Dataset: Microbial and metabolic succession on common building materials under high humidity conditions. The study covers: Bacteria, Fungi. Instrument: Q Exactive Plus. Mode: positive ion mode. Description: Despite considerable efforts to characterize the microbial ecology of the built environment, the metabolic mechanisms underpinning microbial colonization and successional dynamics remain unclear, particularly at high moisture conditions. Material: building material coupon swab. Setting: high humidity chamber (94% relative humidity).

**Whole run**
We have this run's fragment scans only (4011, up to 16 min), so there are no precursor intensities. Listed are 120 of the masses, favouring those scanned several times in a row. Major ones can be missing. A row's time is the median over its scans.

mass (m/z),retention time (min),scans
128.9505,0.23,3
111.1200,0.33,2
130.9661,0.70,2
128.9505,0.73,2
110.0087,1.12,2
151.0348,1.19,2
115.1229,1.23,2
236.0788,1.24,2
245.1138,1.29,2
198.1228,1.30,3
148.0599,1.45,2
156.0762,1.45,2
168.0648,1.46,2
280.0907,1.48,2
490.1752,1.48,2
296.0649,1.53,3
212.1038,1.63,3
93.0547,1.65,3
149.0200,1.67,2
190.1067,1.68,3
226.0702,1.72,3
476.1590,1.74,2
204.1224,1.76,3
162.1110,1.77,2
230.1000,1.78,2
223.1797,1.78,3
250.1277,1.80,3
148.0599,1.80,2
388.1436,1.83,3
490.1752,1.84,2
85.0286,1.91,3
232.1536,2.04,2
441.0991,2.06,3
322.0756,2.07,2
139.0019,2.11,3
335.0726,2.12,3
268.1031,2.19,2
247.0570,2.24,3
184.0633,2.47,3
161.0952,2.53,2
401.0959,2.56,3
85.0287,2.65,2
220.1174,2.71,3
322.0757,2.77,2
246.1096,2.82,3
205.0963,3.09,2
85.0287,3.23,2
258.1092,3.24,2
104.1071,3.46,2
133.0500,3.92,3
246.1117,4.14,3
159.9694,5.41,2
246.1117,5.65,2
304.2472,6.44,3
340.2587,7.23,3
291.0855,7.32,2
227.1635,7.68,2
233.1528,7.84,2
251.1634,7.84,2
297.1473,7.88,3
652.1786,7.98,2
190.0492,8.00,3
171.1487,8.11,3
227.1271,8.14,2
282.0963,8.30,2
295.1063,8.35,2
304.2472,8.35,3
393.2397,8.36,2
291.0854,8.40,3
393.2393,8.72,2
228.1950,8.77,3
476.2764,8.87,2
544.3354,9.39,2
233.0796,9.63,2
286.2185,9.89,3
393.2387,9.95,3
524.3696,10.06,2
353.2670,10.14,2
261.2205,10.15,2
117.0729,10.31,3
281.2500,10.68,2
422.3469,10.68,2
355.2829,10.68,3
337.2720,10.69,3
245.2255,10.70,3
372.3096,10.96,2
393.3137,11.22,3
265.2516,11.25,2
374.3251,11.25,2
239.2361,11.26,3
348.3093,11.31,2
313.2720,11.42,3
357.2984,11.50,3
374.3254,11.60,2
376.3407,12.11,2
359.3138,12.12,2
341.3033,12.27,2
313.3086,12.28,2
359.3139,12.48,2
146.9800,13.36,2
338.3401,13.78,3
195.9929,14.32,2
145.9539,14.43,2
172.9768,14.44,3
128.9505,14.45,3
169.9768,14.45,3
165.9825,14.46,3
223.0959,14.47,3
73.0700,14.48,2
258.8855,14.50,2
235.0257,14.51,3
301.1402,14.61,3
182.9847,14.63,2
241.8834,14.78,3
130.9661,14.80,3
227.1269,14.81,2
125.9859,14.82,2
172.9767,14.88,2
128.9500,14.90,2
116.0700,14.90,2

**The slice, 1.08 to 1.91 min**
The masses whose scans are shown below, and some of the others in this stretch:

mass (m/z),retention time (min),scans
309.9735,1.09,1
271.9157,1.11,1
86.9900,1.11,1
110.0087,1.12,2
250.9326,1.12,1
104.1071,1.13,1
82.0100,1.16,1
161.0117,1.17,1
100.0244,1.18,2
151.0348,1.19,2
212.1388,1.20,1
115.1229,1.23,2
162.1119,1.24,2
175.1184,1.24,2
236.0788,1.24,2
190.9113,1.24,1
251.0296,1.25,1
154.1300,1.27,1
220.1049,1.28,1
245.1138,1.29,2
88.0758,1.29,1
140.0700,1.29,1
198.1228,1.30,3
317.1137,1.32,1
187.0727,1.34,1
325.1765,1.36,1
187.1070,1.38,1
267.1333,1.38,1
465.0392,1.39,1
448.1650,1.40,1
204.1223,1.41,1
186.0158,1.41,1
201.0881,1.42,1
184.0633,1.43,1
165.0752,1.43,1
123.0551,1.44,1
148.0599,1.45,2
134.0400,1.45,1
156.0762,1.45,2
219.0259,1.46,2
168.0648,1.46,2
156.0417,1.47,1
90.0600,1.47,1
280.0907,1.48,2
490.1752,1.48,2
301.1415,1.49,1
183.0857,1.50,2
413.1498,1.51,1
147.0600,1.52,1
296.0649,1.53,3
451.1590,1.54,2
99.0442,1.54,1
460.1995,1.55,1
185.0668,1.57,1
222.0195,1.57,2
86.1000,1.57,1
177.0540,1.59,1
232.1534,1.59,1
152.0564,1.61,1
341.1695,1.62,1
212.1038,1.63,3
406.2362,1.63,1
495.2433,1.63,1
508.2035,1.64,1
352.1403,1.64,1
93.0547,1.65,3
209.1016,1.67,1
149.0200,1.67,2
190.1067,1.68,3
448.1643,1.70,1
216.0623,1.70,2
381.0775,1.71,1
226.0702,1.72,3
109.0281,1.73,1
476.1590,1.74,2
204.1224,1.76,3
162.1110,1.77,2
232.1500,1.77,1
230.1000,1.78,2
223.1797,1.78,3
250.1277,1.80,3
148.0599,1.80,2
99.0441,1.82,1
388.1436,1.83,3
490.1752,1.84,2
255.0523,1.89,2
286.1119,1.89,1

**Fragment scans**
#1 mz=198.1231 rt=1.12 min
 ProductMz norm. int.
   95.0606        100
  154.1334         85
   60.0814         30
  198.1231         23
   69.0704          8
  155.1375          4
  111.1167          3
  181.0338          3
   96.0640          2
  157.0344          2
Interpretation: [M+H]+ of C9H15N3O2, probably Hercynine, C[N+](C)(C)C(Cc1cnc[nH]1)C(=O)[O-]. (p = 0.75).
Peaks: m/z 60.0814 C3H10N+ protonated trimethylamine | m/z 69.0704 C5H9+ | m/z 95.0606 C5H7N2+ | m/z 154.1334 C8H16N3+ (loss of CO2) | m/z 198.1231 C9H16N3O2+ precursor
Ranked candidates for C9H15N3O2 [M+H]+: Hercynine, C[N+](C)(C)C(Cc1cnc[nH]1)C(=O)[O-], p=0.75 | something else, p=0.25

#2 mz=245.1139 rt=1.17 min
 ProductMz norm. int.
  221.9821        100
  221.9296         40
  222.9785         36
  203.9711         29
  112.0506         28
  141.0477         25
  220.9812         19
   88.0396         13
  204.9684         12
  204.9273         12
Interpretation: Best ion formula, uncertain: C10H18N3O2S+. The selected precursor is its M+1 isotope peak.

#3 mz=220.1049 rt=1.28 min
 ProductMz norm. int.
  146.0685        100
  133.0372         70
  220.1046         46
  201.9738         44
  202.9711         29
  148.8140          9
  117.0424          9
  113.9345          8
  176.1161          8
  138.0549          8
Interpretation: Comes out with scan 1, and together they fit one molecule, C9H15N3O2, as [M+H]+ there and [M+Na]+ here. The ion is then C9H15N3NaO2+.
Peaks: m/z 117.0424 C5H6N2Na+ | m/z 133.0372 C5H6N2NaO+ (loss of C4H9NO) | m/z 138.0549 C7H8NO2+ (loss of C2H7N2Na) | m/z 146.0685 C6H9N3Na+ (loss of C3H6O2) | m/z 176.1161 C8H15N3Na+ (loss of CO2) | m/z 220.1046 C9H15N3NaO2+ precursor
Ranked candidates for C9H15N3O2 [M+Na]+: 2-[ethyl(methyl)amino]-3-(1H-imidazol-5-yl)propanoic acid, CCN(C)C(Cc1cnc[nH]1)C(=O)O, p=0.17 | Hercynine, C[N+](C)(C)C(Cc1cnc[nH]1)C(=O)[O-], p=0.12 | something else, p=0.71

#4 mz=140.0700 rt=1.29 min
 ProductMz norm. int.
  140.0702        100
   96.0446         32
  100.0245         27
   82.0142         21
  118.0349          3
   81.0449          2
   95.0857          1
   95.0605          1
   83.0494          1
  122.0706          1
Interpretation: The ion is C7H10NO2+.

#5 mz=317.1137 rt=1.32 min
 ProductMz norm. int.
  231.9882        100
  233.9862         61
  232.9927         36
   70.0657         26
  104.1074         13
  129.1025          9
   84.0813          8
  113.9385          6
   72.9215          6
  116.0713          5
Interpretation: By mass alone: 129.1025 C6H13N2O+, 116.0713 C5H10NO2+, 104.1074 C5H14NO+, 84.0813 C5H10N+, 70.0657 C4H8N+. No confident formula. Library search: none.

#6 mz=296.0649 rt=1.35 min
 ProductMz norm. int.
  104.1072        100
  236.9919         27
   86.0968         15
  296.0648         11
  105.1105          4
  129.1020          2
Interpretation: [M+K]+ of C8H20NO6P, probably Glycero-3-phosphocholine, C[N+](C)(C)CCOP(=O)([O-])OCC(O)CO. (p = 0.87). Class: Glycerophospholipids.
Peaks: m/z 86.0968 C5H12N+ | m/z 104.1072 C5H14NO+ choline | m/z 236.9919 C5H11KO6P+ (*CCOP(=O)([O-])OCC(O)CO) | m/z 296.0648 C8H20KNO6P+ precursor
Ranked candidates for C8H20NO6P [M+K]+: Glycero-3-phosphocholine, C[N+](C)(C)CCOP(=O)([O-])OCC(O)CO, p=0.87 | something else, p=0.13

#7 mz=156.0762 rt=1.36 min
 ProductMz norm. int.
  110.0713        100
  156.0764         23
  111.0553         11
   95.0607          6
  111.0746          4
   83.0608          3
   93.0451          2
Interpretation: Best structure, with high confidence: histidine, NC(Cc1c[nH]cn1)C(=O)O (C6H9N3O2, [M+H]+). (p = 0.91). Class: Carboxylic acids and derivatives.
Peaks: m/z 95.0607 C5H7N2+ (loss of CH3NO2) | m/z 110.0713 C5H8N3+ histidine immonium | m/z 111.0553 C5H7N2O+ (loss of CH3NO) | m/z 156.0764 C6H10N3O2+ precursor
Ranked candidates for C6H9N3O2 [M+H]+: histidine, NC(Cc1c[nH]cn1)C(=O)O, p=0.91 | something else, p=0.09

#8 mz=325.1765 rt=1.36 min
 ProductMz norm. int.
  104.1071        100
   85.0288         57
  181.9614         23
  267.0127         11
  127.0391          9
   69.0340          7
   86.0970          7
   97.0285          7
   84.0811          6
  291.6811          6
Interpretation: By mass alone: 127.0391 C6H7O3+, 104.1071 C5H14NO+, 97.0285 C5H5O2+, 86.0970 C5H12N+, 85.0288 C4H5O2+, 84.0811 C5H10N+, 69.0340 C4H5O+. No confident formula. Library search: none.

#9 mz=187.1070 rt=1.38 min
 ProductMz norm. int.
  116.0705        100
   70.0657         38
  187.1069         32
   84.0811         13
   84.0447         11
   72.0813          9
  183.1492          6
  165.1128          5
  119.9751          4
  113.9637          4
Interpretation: [M+H]+ of C8H14N2O3; probably Alanyl-proline, CC(N)C(=O)N1CCCC1C(=O)O or a near isomer. (p = 0.76). Class: Carboxylic acids and derivatives.
Peaks: m/z 70.0657 C4H8N+ | m/z 72.0813 C4H10N+ | m/z 84.0447 C4H6NO+ | m/z 84.0811 C5H10N+ | m/z 116.0705 C5H10NO2+ (loss of C3H5NO) | m/z 187.1069 C8H15N2O3+ precursor

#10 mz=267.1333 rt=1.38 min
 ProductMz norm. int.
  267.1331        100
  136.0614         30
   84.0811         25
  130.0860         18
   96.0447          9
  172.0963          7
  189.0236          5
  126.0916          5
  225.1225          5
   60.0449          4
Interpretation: Best ion formula, uncertain: C13H19N2O4+. (p = 0.83).
Peaks: m/z 60.0449 C2H6NO+ | m/z 84.0811 C5H10N+ | m/z 96.0447 C5H6NO+ | m/z 126.0916 C7H12NO+ | m/z 130.0860 C6H12NO2+ | m/z 136.0614 C4H10NO4+ | m/z 172.0963 C8H14NO3+ (loss of C5H5NO) | m/z 225.1225 C11H17N2O3+ (loss of C2H2O) | m/z 267.1331 C13H19N2O4+ precursor
Ranked candidates for C13H19N2O4 [M]+: CC(=O)NC(CCCC[n+]1cccc(O)c1)C(=O)O (in silico), p=0.22 | something else, p=0.78

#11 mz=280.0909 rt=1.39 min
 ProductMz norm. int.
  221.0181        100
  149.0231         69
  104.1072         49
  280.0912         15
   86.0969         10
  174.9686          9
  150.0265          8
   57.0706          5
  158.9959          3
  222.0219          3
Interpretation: Comes out with scan 6, and together they fit one molecule, C8H20NO6P, as [M+K]+ there and [M+Na]+ here. Best structure, with high confidence: Glycero-3-phosphocholine, C[N+](C)(C)CCOP(=O)([O-])OCC(O)CO (C8H20NO6P, [M+Na]+). (p = 0.91). Class: Glycerophospholipids.
Peaks: m/z 57.0706 C4H9+ | m/z 86.0969 C5H12N+ | m/z 104.1072 C5H14NO+ choline | m/z 221.0181 C5H11NaO6P+ (*CCOP(=O)([O-])OCC(O)CO) | m/z 280.0912 C8H20NNaO6P+ precursor
Ranked candidates for C8H20NO6P [M+Na]+: Glycero-3-phosphocholine, C[N+](C)(C)CCOP(=O)([O-])OCC(O)CO, p=0.91 | beta-glycerylphosphocholine, C[N+](C)(C)CCOP(=O)([O-])OC(CO)CO, p=0.04 | something else, p=0.05

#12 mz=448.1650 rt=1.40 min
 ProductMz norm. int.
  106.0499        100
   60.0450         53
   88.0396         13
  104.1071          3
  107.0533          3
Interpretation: By mass alone: 106.0499 C3H8NO3+, 88.0396 C3H6NO2+, 60.0450 C2H6NO+. Ranked ion formulas (unconfirmed): C15H30NO14+ 0.65. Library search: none.

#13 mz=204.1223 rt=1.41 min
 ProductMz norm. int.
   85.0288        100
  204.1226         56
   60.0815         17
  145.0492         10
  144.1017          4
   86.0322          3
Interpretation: Level 2: Acetylcarnitine | C9H18NO4 | [M]+ | OC(=O)CC(C[N+](C)(C)C)OC(C)=O Shorthand CAR 2:0. Regioisomers cannot be ruled out by MS2.
Peaks: m/z 60.0815 C3H10N+ protonated trimethylamine | m/z 85.0288 C4H5O2+ acylcarnitine marker | m/z 144.1017 C7H14NO2+ (loss of C2H4O2) | m/z 145.0492 C6H9O4+ (*CC(CC(=O)O)OC(C)=O) | m/z 204.1226 C9H18NO4+ precursor

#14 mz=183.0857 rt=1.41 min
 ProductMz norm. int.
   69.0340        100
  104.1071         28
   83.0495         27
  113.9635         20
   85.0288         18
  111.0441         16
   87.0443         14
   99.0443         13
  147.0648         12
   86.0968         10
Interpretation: Precursor loses 2 H2O to 147.0648. By mass alone: 104.1071 C5H14NO+, 83.0495 C5H7O+, 69.0340 C4H5O+. No confident formula. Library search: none.

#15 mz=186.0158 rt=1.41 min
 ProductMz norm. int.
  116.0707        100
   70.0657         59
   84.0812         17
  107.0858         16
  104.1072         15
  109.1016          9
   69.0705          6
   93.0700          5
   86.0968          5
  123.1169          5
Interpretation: No confident formula. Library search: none.

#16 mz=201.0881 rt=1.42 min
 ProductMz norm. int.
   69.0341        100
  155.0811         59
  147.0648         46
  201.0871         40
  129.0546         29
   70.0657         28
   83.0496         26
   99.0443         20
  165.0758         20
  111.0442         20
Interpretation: By mass alone: 111.0442 C6H7O2+, 99.0443 C5H7O2+, 83.0496 C5H7O+, 70.0657 C4H8N+, 69.0341 C4H5O+. No confident formula. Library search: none.

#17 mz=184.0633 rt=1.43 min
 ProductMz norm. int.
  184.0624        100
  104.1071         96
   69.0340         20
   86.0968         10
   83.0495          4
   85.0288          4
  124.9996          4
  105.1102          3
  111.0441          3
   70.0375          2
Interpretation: Best ion formula, uncertain: C5H14NO4S+. (p = 0.83). Class: Organic sulfuric acids and derivatives.
Peaks: m/z 69.0340 C4H5O+ | m/z 83.0495 C5H7O+ | m/z 85.0288 C4H5O2+ | m/z 86.0968 C5H12N+ (loss of H2O4S) | m/z 104.1071 C5H14NO+ (loss of SO3) | m/z 184.0624 C5H14NO4S+ precursor

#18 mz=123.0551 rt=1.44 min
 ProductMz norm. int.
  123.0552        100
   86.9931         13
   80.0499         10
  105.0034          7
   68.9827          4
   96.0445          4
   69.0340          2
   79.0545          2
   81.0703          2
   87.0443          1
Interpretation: The ion is C6H7N2O+.

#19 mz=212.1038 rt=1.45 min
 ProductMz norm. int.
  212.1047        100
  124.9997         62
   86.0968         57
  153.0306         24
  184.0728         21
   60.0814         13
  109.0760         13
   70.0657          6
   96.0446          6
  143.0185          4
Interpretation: [M]+ of C7H19NO4P, probably 2-[ethoxy(hydroxy)phosphoryl]oxyethyl-trimethylazanium, CCOP(=O)(O)OCC[N+](C)(C)C. (p = 0.77).
Peaks: m/z 60.0814 C3H10N+ protonated trimethylamine | m/z 70.0657 C4H8N+ | m/z 86.0968 C5H12N+ | m/z 96.0446 C5H6NO+ | m/z 124.9997 C2H6O4P+ (loss of C5H13N) | m/z 153.0306 C4H10O4P+ (*CCOP(=O)(O)OCC) | m/z 184.0728 C5H15NO4P+ phosphocholine head group | m/z 212.1047 C7H19NO4P+ precursor
Ranked candidates for C7H19NO4P [M]+: 2-[ethoxy(hydroxy)phosphoryl]oxyethyl-trimethylazanium, CCOP(=O)(O)OCC[N+](C)(C)C, p=0.77 | something else, p=0.23

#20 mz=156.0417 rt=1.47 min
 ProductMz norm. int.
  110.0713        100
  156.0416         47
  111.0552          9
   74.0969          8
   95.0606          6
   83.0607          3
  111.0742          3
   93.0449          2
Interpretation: No confident formula. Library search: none.

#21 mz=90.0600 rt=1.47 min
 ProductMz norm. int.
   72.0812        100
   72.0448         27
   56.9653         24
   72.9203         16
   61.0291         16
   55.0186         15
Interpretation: No confident formula. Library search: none.

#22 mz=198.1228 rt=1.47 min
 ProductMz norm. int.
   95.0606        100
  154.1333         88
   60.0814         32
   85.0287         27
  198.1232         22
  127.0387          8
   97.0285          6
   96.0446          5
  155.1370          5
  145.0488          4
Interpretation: [M+H]+ of C9H15N3O2, probably Hercynine, C[N+](C)(C)C(Cc1cnc[nH]1)C(=O)[O-]. (p = 0.74).
Peaks: m/z 60.0814 C3H10N+ protonated trimethylamine | m/z 85.0287 C4H5O2+ | m/z 95.0606 C5H7N2+ | m/z 96.0446 C5H6NO+ | m/z 97.0285 C5H5O2+ | m/z 154.1333 C8H16N3+ (loss of CO2) | m/z 198.1232 C9H16N3O2+ precursor
Ranked candidates for C9H15N3O2 [M+H]+: Hercynine, C[N+](C)(C)C(Cc1cnc[nH]1)C(=O)[O-], p=0.74 | something else, p=0.26

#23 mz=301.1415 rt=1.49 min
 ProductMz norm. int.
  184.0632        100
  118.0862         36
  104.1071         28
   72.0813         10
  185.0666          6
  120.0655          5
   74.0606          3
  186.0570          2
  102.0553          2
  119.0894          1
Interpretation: Best ion formula, uncertain: C16H22NaO4+. This scan alone may not settle the call. Much of the strong signal is not assigned to this ion.

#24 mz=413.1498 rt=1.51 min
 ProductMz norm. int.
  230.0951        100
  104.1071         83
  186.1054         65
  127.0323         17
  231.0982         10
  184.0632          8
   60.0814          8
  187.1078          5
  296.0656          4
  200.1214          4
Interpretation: By mass alone: 104.1071 C5H14NO+, 60.0814 C3H10N+. No confident formula. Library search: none.

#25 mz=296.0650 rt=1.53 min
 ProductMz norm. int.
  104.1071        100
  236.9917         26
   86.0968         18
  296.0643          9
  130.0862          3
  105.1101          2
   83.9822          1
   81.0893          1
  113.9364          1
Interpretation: Best structure, with high confidence: Glycero-3-phosphocholine, C[N+](C)(C)CCOP(=O)([O-])OCC(O)CO (C8H20NO6P, [M+K]+). (p = 0.95). Class: Glycerophospholipids.
Peaks: m/z 86.0968 C5H12N+ | m/z 104.1071 C5H14NO+ choline | m/z 236.9917 C5H11KO6P+ (*CCOP(=O)([O-])OCC(O)CO) | m/z 296.0643 C8H20KNO6P+ precursor
Ranked candidates for C8H20NO6P [M+K]+: Glycero-3-phosphocholine, C[N+](C)(C)CCOP(=O)([O-])OCC(O)CO, p=0.95 | something else, p=0.05

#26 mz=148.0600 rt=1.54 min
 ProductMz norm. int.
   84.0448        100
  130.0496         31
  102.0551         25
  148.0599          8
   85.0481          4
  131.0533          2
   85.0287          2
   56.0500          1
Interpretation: Level 2: glutamic acid | C5H9NO4 | [M+H]+ | NC(CCC(=O)O)C(=O)O.
Peaks: m/z 56.0500 C3H6N+ (loss of C2H4O4) | m/z 84.0448 C4H6NO+ (loss of CH2O2 + H2O) | m/z 85.0287 C4H5O2+ (loss of CH5NO2) | m/z 102.0551 C4H8NO2+ (loss of CH2O2) | m/z 130.0496 C5H8NO3+ (loss of H2O) | m/z 148.0599 C5H10NO4+ precursor

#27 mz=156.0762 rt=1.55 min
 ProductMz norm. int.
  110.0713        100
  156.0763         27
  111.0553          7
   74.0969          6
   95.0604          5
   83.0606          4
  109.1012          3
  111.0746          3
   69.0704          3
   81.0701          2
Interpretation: [M+H]+ of C6H9N3O2, probably histidine, NC(Cc1c[nH]cn1)C(=O)O. (p = 0.89). Class: Carboxylic acids and derivatives.
Peaks: m/z 95.0604 C5H7N2+ (loss of CH3NO2) | m/z 110.0713 C5H8N3+ histidine immonium | m/z 111.0553 C5H7N2O+ (loss of CH3NO) | m/z 156.0763 C6H10N3O2+ precursor
Ranked candidates for C6H9N3O2 [M+H]+: histidine, NC(Cc1c[nH]cn1)C(=O)O, p=0.89 | something else, p=0.11

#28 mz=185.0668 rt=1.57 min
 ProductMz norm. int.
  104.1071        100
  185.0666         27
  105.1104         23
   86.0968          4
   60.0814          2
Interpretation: [M+H]+ of C5H13NO4S, probably choline sulfate, C[N+](C)(C)CCOS(=O)(=O)[O-]. (p = 0.78) Class: Organic sulfuric acids and derivatives. The selected precursor is its M+1 isotope peak.

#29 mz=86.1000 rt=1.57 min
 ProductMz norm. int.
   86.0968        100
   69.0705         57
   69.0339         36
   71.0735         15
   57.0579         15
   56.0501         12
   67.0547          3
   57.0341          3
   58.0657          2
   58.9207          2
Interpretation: No confident formula. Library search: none.

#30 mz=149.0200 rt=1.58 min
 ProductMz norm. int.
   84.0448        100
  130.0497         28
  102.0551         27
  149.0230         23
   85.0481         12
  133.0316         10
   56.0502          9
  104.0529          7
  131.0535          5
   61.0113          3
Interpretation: Best ion formula, uncertain: C6H6NaO3+. This ion alone may not settle the call. Much of the strong signal is not assigned to this ion.

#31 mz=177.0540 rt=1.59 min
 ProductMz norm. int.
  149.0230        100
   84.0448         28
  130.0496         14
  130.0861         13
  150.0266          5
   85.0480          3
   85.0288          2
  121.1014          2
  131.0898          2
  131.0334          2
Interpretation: [M+H-H2O]+ of C10H10O4, probably Monoethyl phthalate, CCOC(=O)c1ccccc1C(=O)O. This scan alone may not settle the call. (p = 0.71).
Peaks: m/z 149.0230 C8H5O3+ (loss of C2H4)
Ranked candidates for C10H10O4 [M+H-H2O]+: Monoethyl phthalate, CCOC(=O)c1ccccc1C(=O)O, p=0.71 | something else, p=0.29

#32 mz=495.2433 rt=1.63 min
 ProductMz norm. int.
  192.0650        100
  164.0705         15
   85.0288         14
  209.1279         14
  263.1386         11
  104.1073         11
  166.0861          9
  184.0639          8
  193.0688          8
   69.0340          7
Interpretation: Tentatively Ustiloxin D, CCC1(C)Oc2cc(ccc2O)C(O)C(NC)C(O)=NC(C(C)C)C(O)=NC1C(=O)NCC(=O)O (C23H34N4O8, [M+H]+). (p = 0.67).
Peaks: m/z 69.0340 C4H5O+ | m/z 85.0288 C4H5O2+ | m/z 104.1073 C5H14NO+ | m/z 164.0705 C9H10NO2+ | m/z 166.0861 C9H12NO2+ | m/z 192.0650 C10H10NO3+ | m/z 209.1279 C11H17N2O2+ | m/z 263.1386 C14H19N2O3+
Ranked candidates for C23H34N4O8 [M+H]+: Ustiloxin D, CCC1(C)Oc2cc(ccc2O)C(O)C(NC)C(O)=NC(C(C)C)C(O)=NC1C(=O)NCC(=O)O, p=0.67 | something else, p=0.33

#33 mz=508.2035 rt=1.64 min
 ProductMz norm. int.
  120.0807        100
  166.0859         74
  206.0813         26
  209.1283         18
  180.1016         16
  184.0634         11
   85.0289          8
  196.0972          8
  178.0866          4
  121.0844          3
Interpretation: By mass alone: 120.0807 C8H10N+, 85.0289 C4H5O2+. No confident formula. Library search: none.

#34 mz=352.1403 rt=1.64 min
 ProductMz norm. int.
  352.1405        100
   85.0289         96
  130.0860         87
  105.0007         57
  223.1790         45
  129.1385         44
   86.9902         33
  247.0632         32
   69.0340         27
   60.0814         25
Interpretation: By mass alone: 129.1385 C7H17N2+, 85.0289 C4H5O2+, 69.0340 C4H5O+, 60.0814 C3H10N+. Ranked ion formulas (unconfirmed): C14H26NO7S+ 0.11. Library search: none.

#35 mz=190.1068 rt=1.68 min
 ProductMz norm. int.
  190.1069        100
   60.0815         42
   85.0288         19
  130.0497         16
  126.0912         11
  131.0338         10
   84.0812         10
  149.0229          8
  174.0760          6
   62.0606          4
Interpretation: The ion is C8H16NO4+. (p = 0.99).
Peaks: m/z 60.0815 C3H10N+ | m/z 62.0606 C2H8NO+ | m/z 84.0812 C5H10N+ | m/z 85.0288 C4H5O2+ | m/z 126.0912 C7H12NO+ (loss of CH2O2 + H2O) | m/z 130.0497 C5H8NO3+ (loss of C3H8O) | m/z 131.0338 C5H7O4+ (loss of C3H9N) | m/z 174.0760 C7H12NO4+ (loss of CH4) | m/z 190.1069 C8H16NO4+ precursor

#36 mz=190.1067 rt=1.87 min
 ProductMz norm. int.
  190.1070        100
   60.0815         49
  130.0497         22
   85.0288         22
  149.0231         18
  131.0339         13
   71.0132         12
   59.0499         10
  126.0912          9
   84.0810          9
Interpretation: The ion is C8H16NO4+. (p = 0.99).
Peaks: m/z 59.0499 C3H7O+ | m/z 60.0815 C3H10N+ | m/z 71.0132 C3H3O2+ | m/z 84.0810 C5H10N+ | m/z 85.0288 C4H5O2+ | m/z 126.0912 C7H12NO+ (loss of CH2O2 + H2O) | m/z 130.0497 C5H8NO3+ (loss of C3H8O) | m/z 131.0339 C5H7O4+ (loss of C3H9N) | m/z 190.1070 C8H16NO4+ precursor

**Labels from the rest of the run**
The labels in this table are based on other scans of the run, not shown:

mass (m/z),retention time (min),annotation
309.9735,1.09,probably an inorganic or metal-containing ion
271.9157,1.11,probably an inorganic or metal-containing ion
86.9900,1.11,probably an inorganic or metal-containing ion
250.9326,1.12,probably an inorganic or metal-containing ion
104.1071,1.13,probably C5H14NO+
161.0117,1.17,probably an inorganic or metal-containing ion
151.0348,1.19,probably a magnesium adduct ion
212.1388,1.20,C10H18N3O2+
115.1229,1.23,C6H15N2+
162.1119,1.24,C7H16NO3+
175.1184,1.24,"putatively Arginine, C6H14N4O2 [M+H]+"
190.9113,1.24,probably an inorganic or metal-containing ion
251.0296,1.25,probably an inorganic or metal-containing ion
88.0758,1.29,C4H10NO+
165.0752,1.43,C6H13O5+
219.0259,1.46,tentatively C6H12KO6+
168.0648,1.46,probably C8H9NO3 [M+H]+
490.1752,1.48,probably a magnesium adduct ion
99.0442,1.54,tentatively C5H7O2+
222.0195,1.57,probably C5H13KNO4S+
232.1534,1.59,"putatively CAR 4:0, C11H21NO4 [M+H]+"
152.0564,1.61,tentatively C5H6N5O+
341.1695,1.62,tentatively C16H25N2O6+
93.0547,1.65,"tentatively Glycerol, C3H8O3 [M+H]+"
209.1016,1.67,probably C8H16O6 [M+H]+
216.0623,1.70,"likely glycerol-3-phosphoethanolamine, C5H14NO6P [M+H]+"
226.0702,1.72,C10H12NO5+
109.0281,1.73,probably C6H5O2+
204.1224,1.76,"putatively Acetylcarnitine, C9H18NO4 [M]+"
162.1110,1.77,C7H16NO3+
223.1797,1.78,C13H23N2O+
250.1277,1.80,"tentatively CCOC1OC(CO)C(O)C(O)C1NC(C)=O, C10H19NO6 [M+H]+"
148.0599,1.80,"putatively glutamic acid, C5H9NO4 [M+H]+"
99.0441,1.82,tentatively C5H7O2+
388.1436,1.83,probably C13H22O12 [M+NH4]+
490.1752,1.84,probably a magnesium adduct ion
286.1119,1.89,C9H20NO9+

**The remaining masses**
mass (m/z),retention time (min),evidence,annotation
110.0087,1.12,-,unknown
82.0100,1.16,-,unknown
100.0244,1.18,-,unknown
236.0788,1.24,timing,probably [M+K]+ of the molecule that gives 198.1228 (likely Hercynine)
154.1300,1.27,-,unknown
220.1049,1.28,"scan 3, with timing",probably [M+Na]+ of the molecule that gives 198.1228 (likely Hercynine)
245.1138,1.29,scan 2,perhaps an isotope peak of C10H18N3O2S+
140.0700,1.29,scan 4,probably C7H10NO2+
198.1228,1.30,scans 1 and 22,"likely Hercynine, C9H15N3O2 [M+H]+"
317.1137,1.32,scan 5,unknown
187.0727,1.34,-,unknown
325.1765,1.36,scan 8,unknown
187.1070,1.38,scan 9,"likely Alanyl-proline or an isomer, C8H14N2O3 [M+H]+"
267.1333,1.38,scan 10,tentatively C13H19N2O4+
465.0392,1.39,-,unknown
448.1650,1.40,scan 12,unknown
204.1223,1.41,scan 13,"putatively Acetylcarnitine, C9H18NO4 [M]+"
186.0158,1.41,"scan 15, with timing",probably [M+K]+ of the molecule that gives 148.0599 (putatively glutamic acid)
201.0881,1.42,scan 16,unknown
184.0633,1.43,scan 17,tentatively C5H14NO4S+
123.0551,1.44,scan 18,probably C6H7N2O+
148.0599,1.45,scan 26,"putatively glutamic acid, C5H9NO4 [M+H]+"
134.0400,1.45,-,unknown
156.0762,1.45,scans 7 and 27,"histidine, C6H9N3O2 [M+H]+"
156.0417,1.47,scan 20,unknown
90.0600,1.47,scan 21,unknown
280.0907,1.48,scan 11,"Glycero-3-phosphocholine, C8H20NO6P [M+Na]+"
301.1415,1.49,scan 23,tentatively C16H22NaO4+ (the spectrum may be mixed)
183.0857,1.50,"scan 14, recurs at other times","unknown (perhaps background, or a peak's tail)"
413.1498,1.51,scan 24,unknown
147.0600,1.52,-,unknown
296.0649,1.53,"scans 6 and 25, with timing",probably [M+K]+ of the molecule that gives 280.0907 (Glycero-3-phosphocholine)
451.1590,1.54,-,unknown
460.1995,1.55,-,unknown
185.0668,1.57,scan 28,perhaps an isotope peak of C5H14NO4S+
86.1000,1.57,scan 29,unknown
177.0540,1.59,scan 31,"likely Monoethyl phthalate, C10H10O4 [M+H-H2O]+, usually a lab contaminant"
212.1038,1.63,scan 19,"likely 2-[ethoxy(hydroxy)phosphoryl]oxyethyl-trimethylazanium, C7H19NO4P [M]+"
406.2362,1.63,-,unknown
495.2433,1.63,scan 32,"tentatively Ustiloxin D, C23H34N4O8 [M+H]+"
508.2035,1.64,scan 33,unknown
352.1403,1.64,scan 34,unknown
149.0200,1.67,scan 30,tentatively C6H6NaO3+ (the spectrum may be mixed)
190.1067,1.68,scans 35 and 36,C8H16NO4+
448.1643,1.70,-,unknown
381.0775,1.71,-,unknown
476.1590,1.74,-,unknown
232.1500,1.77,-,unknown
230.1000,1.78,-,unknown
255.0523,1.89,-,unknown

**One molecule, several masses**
- At 1.30 min, 3 masses probably come from one molecule, likely Hercynine (C9H15N3O2): 198.1228 [M+H]+, 220.1049 [M+Na]+ and 236.0788 [M+K]+.
- At 1.45 min, 2 masses probably come from one molecule, putatively glutamic acid (C5H9NO4): 148.0599 [M+H]+ and 186.0158 [M+K]+.
- At 1.48 min, 2 masses probably come from one molecule, Glycero-3-phosphocholine (C8H20NO6P): 280.0907 [M+Na]+ and 296.0649 [M+K]+.